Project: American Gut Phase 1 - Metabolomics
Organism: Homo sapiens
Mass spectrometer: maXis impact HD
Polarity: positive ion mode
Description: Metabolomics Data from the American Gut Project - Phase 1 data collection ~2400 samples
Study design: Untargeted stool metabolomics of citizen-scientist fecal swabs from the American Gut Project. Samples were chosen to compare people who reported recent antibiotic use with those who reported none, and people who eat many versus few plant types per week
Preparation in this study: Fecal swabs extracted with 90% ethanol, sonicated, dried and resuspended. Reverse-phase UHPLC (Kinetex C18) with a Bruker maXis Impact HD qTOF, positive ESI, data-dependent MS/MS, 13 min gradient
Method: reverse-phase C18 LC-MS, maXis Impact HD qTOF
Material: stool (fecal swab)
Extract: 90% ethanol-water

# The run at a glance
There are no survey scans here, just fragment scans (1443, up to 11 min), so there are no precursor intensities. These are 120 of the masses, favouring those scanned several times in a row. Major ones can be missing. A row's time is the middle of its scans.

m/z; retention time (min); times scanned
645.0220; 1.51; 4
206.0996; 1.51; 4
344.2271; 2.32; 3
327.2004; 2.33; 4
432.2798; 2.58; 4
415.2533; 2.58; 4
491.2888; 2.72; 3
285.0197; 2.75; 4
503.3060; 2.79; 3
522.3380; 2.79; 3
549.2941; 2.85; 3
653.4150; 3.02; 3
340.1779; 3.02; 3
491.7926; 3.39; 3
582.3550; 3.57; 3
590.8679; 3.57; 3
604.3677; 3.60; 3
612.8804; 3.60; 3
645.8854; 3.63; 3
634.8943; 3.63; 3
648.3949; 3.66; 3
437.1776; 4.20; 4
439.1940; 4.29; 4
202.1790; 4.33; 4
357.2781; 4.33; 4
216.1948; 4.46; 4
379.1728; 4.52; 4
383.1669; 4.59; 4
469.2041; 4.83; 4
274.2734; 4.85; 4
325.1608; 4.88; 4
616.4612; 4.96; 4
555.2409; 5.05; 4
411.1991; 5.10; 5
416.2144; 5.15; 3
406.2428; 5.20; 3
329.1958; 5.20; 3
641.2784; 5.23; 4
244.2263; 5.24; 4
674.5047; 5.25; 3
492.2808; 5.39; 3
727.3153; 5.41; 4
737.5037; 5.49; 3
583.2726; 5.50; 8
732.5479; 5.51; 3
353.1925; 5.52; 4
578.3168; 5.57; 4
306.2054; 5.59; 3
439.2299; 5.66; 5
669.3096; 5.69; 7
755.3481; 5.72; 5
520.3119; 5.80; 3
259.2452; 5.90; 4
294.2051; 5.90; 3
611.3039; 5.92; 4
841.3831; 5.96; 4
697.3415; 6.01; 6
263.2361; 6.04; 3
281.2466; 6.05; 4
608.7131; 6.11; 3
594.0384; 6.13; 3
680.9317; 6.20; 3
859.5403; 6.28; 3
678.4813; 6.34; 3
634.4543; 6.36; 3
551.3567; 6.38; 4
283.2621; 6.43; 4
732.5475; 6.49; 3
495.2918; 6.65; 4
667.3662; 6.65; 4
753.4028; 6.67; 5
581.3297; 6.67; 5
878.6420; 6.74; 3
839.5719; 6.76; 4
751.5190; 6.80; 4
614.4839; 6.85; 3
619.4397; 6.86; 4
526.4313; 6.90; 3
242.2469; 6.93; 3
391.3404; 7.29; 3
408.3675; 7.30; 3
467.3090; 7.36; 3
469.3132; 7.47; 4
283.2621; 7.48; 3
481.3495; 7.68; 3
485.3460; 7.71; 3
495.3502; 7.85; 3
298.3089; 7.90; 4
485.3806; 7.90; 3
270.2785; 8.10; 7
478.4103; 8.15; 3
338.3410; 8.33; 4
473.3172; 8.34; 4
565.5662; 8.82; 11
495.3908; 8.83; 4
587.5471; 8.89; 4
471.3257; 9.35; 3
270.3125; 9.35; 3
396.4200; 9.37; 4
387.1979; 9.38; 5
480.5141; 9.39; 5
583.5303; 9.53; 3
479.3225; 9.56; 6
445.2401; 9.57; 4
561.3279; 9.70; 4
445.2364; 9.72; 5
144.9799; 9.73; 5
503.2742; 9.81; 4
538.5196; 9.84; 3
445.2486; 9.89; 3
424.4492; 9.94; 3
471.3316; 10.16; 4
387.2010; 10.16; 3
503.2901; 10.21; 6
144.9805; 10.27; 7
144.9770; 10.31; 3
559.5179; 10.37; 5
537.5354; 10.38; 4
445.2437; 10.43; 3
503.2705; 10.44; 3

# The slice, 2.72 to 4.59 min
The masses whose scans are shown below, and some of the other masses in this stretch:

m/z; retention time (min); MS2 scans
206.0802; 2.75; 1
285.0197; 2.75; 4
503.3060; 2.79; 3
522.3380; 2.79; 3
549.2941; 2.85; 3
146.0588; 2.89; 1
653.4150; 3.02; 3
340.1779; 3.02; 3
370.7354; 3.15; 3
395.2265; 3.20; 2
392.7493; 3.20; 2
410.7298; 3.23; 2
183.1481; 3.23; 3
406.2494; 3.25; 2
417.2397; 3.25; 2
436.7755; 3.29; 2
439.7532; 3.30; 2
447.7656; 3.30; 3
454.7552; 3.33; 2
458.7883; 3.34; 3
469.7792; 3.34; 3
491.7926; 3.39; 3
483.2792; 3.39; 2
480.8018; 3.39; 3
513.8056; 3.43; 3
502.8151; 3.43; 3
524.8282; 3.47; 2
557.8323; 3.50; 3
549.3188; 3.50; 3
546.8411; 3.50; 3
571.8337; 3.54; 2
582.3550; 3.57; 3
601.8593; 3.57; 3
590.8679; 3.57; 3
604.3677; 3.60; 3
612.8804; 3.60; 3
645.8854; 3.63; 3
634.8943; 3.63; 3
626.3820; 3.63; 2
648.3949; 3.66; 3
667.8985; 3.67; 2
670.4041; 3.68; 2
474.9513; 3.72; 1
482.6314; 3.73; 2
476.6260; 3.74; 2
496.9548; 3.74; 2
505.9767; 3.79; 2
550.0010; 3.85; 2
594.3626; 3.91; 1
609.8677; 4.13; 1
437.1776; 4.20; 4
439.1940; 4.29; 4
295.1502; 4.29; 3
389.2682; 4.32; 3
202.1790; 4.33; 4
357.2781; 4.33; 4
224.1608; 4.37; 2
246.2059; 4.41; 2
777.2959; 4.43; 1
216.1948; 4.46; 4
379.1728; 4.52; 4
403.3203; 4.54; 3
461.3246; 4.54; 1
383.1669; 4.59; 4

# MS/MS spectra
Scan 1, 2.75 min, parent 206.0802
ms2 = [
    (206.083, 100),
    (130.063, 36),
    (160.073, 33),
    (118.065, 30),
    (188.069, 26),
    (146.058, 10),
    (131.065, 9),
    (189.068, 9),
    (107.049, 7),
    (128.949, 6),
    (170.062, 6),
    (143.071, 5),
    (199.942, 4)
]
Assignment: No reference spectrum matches. Formula: undetermined. Mass differences fit H2O to 188.069, CH2O2 to 160.073, C2H4O2 to 146.058. Small ions: 118.065 C8H8N+.

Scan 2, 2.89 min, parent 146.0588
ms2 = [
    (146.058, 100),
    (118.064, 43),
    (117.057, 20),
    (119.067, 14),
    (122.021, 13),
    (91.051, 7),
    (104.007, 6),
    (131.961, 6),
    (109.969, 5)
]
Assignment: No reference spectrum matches. Formula: undetermined. Mass differences fit CO to 118.064. Small ions: 118.064 C8H8N+.

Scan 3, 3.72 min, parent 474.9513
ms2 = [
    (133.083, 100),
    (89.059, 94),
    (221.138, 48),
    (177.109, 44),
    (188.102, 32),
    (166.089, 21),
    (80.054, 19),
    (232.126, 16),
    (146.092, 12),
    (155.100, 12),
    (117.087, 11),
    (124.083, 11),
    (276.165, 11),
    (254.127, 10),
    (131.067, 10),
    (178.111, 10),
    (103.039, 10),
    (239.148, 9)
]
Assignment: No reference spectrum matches. Formula: undetermined. Small ions: 146.092 C5H12N3O2+, 103.039 C4H7O3+, 89.059 C4H9O2+. Often a marker: 89.059 (polyethylene glycol unit); isomers are possible.

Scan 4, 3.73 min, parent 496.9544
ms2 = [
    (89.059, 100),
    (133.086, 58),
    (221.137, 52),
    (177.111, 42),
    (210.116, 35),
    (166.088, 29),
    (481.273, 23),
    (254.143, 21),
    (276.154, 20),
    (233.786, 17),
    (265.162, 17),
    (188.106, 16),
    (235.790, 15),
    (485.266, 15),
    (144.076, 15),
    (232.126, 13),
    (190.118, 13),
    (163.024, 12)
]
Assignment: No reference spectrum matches. Formula: undetermined. Small ions: 144.076 C5H10N3O2+, 133.086 C6H13O3+, 89.059 C4H9O2+. Often a marker: 133.086 (polyethylene glycol unit), 89.059 (polyethylene glycol unit); isomers are possible.

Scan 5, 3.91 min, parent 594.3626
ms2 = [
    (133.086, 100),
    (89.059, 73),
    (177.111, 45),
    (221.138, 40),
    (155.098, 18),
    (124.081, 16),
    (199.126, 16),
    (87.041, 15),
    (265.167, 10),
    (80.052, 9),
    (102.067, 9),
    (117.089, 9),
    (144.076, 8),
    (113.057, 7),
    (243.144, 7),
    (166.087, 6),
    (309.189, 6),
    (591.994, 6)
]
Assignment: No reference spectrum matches. Formula: undetermined. Small ions: 144.076 C5H10N3O2+, 89.059 C4H9O2+. Often a marker: 89.059 (polyethylene glycol unit); isomers are possible.

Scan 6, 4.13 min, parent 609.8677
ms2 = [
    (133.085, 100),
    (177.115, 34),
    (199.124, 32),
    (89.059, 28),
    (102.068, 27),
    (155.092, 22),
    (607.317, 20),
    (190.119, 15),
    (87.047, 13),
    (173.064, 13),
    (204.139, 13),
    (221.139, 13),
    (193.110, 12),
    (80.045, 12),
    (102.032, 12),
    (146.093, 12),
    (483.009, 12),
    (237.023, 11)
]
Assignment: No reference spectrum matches. Formula: undetermined. Small ions: 155.092 C6H11N4O+, 89.059 C4H9O2+. Often a marker: 89.059 (polyethylene glycol unit); isomers are possible.

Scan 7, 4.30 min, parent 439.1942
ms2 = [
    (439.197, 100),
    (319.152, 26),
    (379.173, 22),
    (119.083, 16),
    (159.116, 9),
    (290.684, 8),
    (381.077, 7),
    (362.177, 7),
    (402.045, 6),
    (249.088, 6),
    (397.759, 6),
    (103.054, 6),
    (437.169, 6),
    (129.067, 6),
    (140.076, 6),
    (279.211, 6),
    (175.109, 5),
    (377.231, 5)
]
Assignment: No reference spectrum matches. Formula: undetermined. Mass differences fit C2H4O2 to 379.173. Small ions: 159.116 C12H15+, 103.054 C8H7+.

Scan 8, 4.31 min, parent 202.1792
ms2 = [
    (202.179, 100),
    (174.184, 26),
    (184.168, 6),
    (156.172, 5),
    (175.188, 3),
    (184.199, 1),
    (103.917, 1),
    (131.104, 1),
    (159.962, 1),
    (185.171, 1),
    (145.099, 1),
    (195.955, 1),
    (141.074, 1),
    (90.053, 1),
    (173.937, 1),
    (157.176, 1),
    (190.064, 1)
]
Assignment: Ion C11H24NO2+, likely [M+H]+ of C11H23NO2; structure open. This scan alone may not settle the call.
Fragment ions:
- 174.184 C10H24NO+ (CO lost)
- 202.179 precursor

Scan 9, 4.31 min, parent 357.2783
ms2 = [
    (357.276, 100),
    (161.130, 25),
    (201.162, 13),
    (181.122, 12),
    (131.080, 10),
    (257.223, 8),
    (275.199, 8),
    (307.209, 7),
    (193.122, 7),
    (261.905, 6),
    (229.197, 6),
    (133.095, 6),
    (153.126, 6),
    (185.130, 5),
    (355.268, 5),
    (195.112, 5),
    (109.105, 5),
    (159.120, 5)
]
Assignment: Best ion formula, uncertain: C24H37O2+.

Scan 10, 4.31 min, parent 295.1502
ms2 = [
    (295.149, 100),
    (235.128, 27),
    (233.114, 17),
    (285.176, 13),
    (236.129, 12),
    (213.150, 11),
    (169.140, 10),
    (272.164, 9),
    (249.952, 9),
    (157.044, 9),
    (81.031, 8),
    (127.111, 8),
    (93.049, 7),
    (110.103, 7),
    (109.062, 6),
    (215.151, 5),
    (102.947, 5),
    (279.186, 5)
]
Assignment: Best ion formula, uncertain: C14H24NaO5+. This scan alone may not settle the call.

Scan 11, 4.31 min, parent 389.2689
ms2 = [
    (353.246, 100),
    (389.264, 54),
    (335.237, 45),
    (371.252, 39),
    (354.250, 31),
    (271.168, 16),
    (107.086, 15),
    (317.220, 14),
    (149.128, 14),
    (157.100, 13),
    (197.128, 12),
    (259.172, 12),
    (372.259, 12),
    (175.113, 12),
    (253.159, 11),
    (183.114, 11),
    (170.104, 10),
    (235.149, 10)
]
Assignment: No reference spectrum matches. Formula: undetermined. Mass differences fit 2 H2O to 353.246, 3 H2O to 335.237. Small ions: 149.128 C6H17N2O2+, 107.086 C8H11+.

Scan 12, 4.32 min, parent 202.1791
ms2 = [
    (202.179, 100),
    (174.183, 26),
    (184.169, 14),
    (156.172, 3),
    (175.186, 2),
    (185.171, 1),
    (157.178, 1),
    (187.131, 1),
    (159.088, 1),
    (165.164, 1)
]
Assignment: Best ion formula, uncertain: C11H24NO2+. This scan alone may not settle the call.

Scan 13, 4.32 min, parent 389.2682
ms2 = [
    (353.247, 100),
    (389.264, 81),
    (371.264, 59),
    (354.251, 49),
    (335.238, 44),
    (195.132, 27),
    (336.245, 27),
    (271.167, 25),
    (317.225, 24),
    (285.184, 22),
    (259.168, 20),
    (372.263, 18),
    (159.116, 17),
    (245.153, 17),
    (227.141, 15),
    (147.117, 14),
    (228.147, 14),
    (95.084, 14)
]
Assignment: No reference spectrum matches. Formula: undetermined. Mass differences fit 2 H2O to 353.247, 3 H2O to 335.238. Small ions: 147.117 C11H15+.

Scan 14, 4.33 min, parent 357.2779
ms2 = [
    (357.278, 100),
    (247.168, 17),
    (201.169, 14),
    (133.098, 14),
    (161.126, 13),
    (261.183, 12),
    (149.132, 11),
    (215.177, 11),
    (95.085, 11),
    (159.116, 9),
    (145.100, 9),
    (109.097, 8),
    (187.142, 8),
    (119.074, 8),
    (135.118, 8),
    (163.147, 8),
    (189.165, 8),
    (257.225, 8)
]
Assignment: Ion formula C24H37O2+; adduct and structure open.

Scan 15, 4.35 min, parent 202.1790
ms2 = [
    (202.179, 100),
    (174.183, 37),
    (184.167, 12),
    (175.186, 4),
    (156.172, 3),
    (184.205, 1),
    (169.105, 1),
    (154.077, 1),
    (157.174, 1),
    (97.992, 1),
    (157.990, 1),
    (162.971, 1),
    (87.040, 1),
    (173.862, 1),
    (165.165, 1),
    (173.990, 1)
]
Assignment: Ion formula C11H24NO2+; adduct and structure open. This scan alone may not settle the call.

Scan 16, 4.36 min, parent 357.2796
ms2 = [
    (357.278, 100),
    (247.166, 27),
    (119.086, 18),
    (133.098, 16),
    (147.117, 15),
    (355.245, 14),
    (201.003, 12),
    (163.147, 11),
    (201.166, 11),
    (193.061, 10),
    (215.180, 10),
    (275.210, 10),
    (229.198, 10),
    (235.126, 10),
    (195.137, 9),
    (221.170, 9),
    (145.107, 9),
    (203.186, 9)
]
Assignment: Ion formula C24H37O2+; adduct and structure open. This scan alone may not settle the call.

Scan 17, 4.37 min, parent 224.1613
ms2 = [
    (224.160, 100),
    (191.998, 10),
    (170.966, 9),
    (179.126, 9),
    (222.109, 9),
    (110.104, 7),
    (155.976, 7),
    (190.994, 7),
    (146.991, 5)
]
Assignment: Appears at about the same time as scan 8, and together they fit one molecule, C11H23NO2, as [M+H]+ there and [M+Na]+ here. That would make the ion C11H23NNaO2+.

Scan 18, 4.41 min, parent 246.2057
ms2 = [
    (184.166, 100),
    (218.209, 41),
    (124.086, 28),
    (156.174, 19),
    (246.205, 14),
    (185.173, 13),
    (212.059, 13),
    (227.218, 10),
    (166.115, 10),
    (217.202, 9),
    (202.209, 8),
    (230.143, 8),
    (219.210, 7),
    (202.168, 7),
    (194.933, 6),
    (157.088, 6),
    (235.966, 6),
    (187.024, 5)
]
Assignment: Best ion formula, uncertain: C13H28NO3+. This scan alone may not settle the call. Much of the strong signal is not assigned to this ion.

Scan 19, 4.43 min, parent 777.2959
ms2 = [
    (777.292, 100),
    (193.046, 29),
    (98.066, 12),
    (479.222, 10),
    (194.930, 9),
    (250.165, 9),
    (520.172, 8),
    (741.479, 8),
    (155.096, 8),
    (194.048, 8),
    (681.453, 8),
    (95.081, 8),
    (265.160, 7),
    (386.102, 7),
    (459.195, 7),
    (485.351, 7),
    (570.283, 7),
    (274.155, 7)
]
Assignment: Best ion formula, uncertain: C39H45N4O13+. This scan alone may not settle the call.

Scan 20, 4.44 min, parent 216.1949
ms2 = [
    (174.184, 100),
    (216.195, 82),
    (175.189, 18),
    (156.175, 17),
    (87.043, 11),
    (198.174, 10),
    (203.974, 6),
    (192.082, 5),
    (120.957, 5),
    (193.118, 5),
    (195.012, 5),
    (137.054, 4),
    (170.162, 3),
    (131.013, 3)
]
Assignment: Ion C12H26NO2+, likely [M+H]+ of C12H25NO2; structure open. Likely class: Carboxylic acids and derivatives. This scan alone may not settle the call.
Chance of each structure for C12H25NO2 [M+H]+:
- CCCCCCCCN(CCO)C(C)=O (in silico): 0.18
- other: 0.82
Fragment ions:
- 87.043 C4H7O2+
- 156.175 C10H22N+ (C2H4O2 lost)
- 174.184 C10H24NO+ (C2H2O lost)
- 216.195 precursor

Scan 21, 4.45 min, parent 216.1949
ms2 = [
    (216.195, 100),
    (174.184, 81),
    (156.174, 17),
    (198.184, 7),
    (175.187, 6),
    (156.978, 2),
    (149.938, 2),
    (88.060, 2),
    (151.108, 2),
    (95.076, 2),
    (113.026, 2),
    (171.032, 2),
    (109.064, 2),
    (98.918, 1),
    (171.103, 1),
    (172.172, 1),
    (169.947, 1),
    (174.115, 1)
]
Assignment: Ion C12H26NO2+, likely [M+H]+ of C12H25NO2; structure open. This scan alone may not settle the call.
Chance of each structure for C12H25NO2 [M+H]+:
- CC(=O)NCCCCCCCCCCO (in silico): 0.13
- CCCCCCCCN(CCO)C(C)=O (in silico): 0.04
- other: 0.83
Fragment ions:
- 156.174 C10H22N+ (C2H4O2 lost)
- 174.184 C10H24NO+ (C2H2O lost)
- 198.184 C12H24NO+ (H2O lost)
- 216.195 precursor

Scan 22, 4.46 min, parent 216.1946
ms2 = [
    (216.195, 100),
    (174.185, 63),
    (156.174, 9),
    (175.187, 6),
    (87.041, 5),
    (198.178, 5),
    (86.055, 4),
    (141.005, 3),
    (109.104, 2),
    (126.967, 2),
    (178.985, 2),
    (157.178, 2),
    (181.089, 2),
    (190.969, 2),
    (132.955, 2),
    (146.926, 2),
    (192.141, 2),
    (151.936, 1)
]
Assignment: Ion C12H26NO2+, likely [M+H]+ of C12H25NO2; structure open. This scan alone may not settle the call.
Chance of each structure for C12H25NO2 [M+H]+:
- CC(=O)NCCCCCCCCCCO (in silico): 0.13
- CCCCCCCCN(CCO)C(C)=O (in silico): 0.04
- other: 0.83
Fragment ions:
- 156.174 C10H22N+ (C2H4O2 lost)
- 174.185 C10H24NO+ (C2H2O lost)
- 216.195 precursor

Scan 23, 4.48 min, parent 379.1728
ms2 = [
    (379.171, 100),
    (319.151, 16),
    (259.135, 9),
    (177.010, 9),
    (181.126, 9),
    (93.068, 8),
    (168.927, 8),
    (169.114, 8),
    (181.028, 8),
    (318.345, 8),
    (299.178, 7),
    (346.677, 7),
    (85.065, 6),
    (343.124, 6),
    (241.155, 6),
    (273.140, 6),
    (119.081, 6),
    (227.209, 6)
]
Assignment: Best ion formula, uncertain: C18H28NaO7+.

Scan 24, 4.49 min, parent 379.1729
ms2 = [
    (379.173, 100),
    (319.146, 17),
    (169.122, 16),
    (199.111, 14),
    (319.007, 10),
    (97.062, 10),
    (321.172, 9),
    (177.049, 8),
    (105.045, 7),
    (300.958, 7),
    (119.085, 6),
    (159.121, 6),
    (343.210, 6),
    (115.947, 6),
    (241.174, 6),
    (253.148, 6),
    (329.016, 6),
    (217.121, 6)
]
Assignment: Best ion formula, uncertain: C18H28NaO7+. This scan alone may not settle the call.

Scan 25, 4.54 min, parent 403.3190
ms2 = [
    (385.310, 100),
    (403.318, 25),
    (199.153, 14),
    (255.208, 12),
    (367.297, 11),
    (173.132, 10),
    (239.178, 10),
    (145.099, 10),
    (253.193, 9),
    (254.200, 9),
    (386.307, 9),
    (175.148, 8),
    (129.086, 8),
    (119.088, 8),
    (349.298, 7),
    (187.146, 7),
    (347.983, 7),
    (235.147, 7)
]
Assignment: Best ion formula, uncertain: C26H43O3+. Likely class: Steroids and steroid derivatives.
Fragment ions:
- 173.132 C13H17+
- 175.148 C13H19+
- 367.297 C26H39O+ (2 H2O lost)
- 385.310 C26H41O2+ (H2O lost)
- 403.318 precursor

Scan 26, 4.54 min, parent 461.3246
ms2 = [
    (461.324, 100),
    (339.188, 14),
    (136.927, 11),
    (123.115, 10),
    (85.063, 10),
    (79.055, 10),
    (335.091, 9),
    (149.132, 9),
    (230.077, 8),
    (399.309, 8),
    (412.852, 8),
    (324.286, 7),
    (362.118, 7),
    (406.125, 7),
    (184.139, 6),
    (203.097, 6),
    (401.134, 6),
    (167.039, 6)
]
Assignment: Best ion formula, uncertain: C26H46NaO5+. Another ion of the same compound would help confirm this.

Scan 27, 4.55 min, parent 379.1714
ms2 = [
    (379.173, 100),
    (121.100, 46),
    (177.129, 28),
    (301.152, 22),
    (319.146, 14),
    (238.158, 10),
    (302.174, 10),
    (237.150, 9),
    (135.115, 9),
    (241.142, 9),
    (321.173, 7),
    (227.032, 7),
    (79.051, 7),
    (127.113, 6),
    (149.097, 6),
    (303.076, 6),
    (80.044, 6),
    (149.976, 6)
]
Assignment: Ion formula C18H28NaO7+; adduct and structure open. This scan alone may not settle the call.

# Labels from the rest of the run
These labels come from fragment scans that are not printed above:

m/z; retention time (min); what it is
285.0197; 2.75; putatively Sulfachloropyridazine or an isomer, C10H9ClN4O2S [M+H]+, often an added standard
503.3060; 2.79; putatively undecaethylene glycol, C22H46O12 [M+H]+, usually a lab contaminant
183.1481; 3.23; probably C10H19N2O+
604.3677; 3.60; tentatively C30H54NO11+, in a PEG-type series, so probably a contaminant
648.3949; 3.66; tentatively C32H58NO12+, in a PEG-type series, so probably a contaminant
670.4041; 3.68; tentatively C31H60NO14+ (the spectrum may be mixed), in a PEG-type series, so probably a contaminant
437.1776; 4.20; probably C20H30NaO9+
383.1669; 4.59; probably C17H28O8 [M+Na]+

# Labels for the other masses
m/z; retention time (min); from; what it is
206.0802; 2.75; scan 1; no label
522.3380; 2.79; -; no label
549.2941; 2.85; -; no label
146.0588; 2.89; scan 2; no label
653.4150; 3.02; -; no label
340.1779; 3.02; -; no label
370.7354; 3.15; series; likely a PEG-type polymer or detergent, in a series with steps of C2H4O
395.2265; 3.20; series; likely a PEG-type polymer or detergent, in a series with steps of C2H4O
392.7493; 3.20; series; likely a PEG-type polymer or detergent, in a series with steps of C2H4O
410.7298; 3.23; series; likely a PEG-type polymer or detergent, in a series with steps of C2H4O
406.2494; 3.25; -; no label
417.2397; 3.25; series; likely a PEG-type polymer or detergent, in a series with steps of C2H4O
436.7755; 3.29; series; likely a PEG-type polymer or detergent, in a series with steps of C2H4O
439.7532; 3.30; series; likely a PEG-type polymer or detergent, in a series with steps of C2H4O
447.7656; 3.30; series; likely a PEG-type polymer or detergent, in a series with steps of C2H4O
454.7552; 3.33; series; likely a PEG-type polymer or detergent, in a series with steps of C2H4O
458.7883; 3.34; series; likely a PEG-type polymer or detergent, in a series with steps of C2H4O
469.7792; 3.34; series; likely a PEG-type polymer or detergent, in a series with steps of C2H4O
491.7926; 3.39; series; likely a PEG-type polymer or detergent, in a series with steps of C2H4O
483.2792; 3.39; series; likely a PEG-type polymer or detergent, in a series with steps of C2H4O
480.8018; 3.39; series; likely a PEG-type polymer or detergent, in a series with steps of C2H4O
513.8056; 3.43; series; likely a PEG-type polymer or detergent, in a series with steps of C2H4O
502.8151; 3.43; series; likely a PEG-type polymer or detergent, in a series with steps of C2H4O
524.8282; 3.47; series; likely a PEG-type polymer or detergent, in a series with steps of C2H4O
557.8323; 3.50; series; likely a PEG-type polymer or detergent, in a series with steps of C2H4O
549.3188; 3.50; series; likely a PEG-type polymer or detergent, in a series with steps of C2H4O
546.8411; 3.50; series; likely a PEG-type polymer or detergent, in a series with steps of C2H4O
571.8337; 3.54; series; likely a PEG-type polymer or detergent, in a series with steps of C2H4O
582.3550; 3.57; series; likely a PEG-type polymer or detergent, in a series with steps of C2H4O
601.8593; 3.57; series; likely a PEG-type polymer or detergent, in a series with steps of C2H4O
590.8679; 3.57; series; likely a PEG-type polymer or detergent, in a series with steps of C2H4O
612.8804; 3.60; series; likely a PEG-type polymer or detergent, in a series with steps of C2H4O
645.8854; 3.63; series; likely a PEG-type polymer or detergent, in a series with steps of C2H4O
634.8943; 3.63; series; likely a PEG-type polymer or detergent, in a series with steps of C2H4O
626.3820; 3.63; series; likely a PEG-type polymer or detergent, in a series with steps of C2H4O
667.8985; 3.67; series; likely a PEG-type polymer or detergent, in a series with steps of C2H4O
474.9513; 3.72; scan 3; no label
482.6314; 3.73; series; likely a PEG-type polymer or detergent, in a series with steps of C2H4O
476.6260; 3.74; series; likely a PEG-type polymer or detergent, in a series with steps of C2H4O
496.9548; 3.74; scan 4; no label
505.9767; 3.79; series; likely a PEG-type polymer or detergent, in a series with steps of C2H4O
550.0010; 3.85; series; likely a PEG-type polymer or detergent, in a series with steps of C2H4O
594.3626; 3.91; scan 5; no label
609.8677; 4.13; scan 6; no label
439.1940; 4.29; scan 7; no label
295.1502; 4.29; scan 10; tentatively C14H24NaO5+
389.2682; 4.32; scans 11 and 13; no label
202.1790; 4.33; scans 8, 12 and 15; probably C11H23NO2 [M+H]+
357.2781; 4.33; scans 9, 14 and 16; tentatively C24H37O2+
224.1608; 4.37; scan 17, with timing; probably [M+Na]+ of the molecule that gives 202.1790 (C11H23NO2)
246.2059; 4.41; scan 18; tentatively C13H28NO3+ (the spectrum may be mixed)
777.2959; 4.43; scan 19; tentatively C39H45N4O13+
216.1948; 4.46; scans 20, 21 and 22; probably C12H25NO2 [M+H]+
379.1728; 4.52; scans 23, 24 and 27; tentatively C18H28NaO7+
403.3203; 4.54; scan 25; tentatively C26H43O3+
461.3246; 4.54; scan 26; tentatively C26H46NaO5+

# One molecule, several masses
- At 4.33 min, 2 masses probably come from one molecule, C11H23NO2: 202.1790 [M+H]+ and 224.1608 [M+Na]+.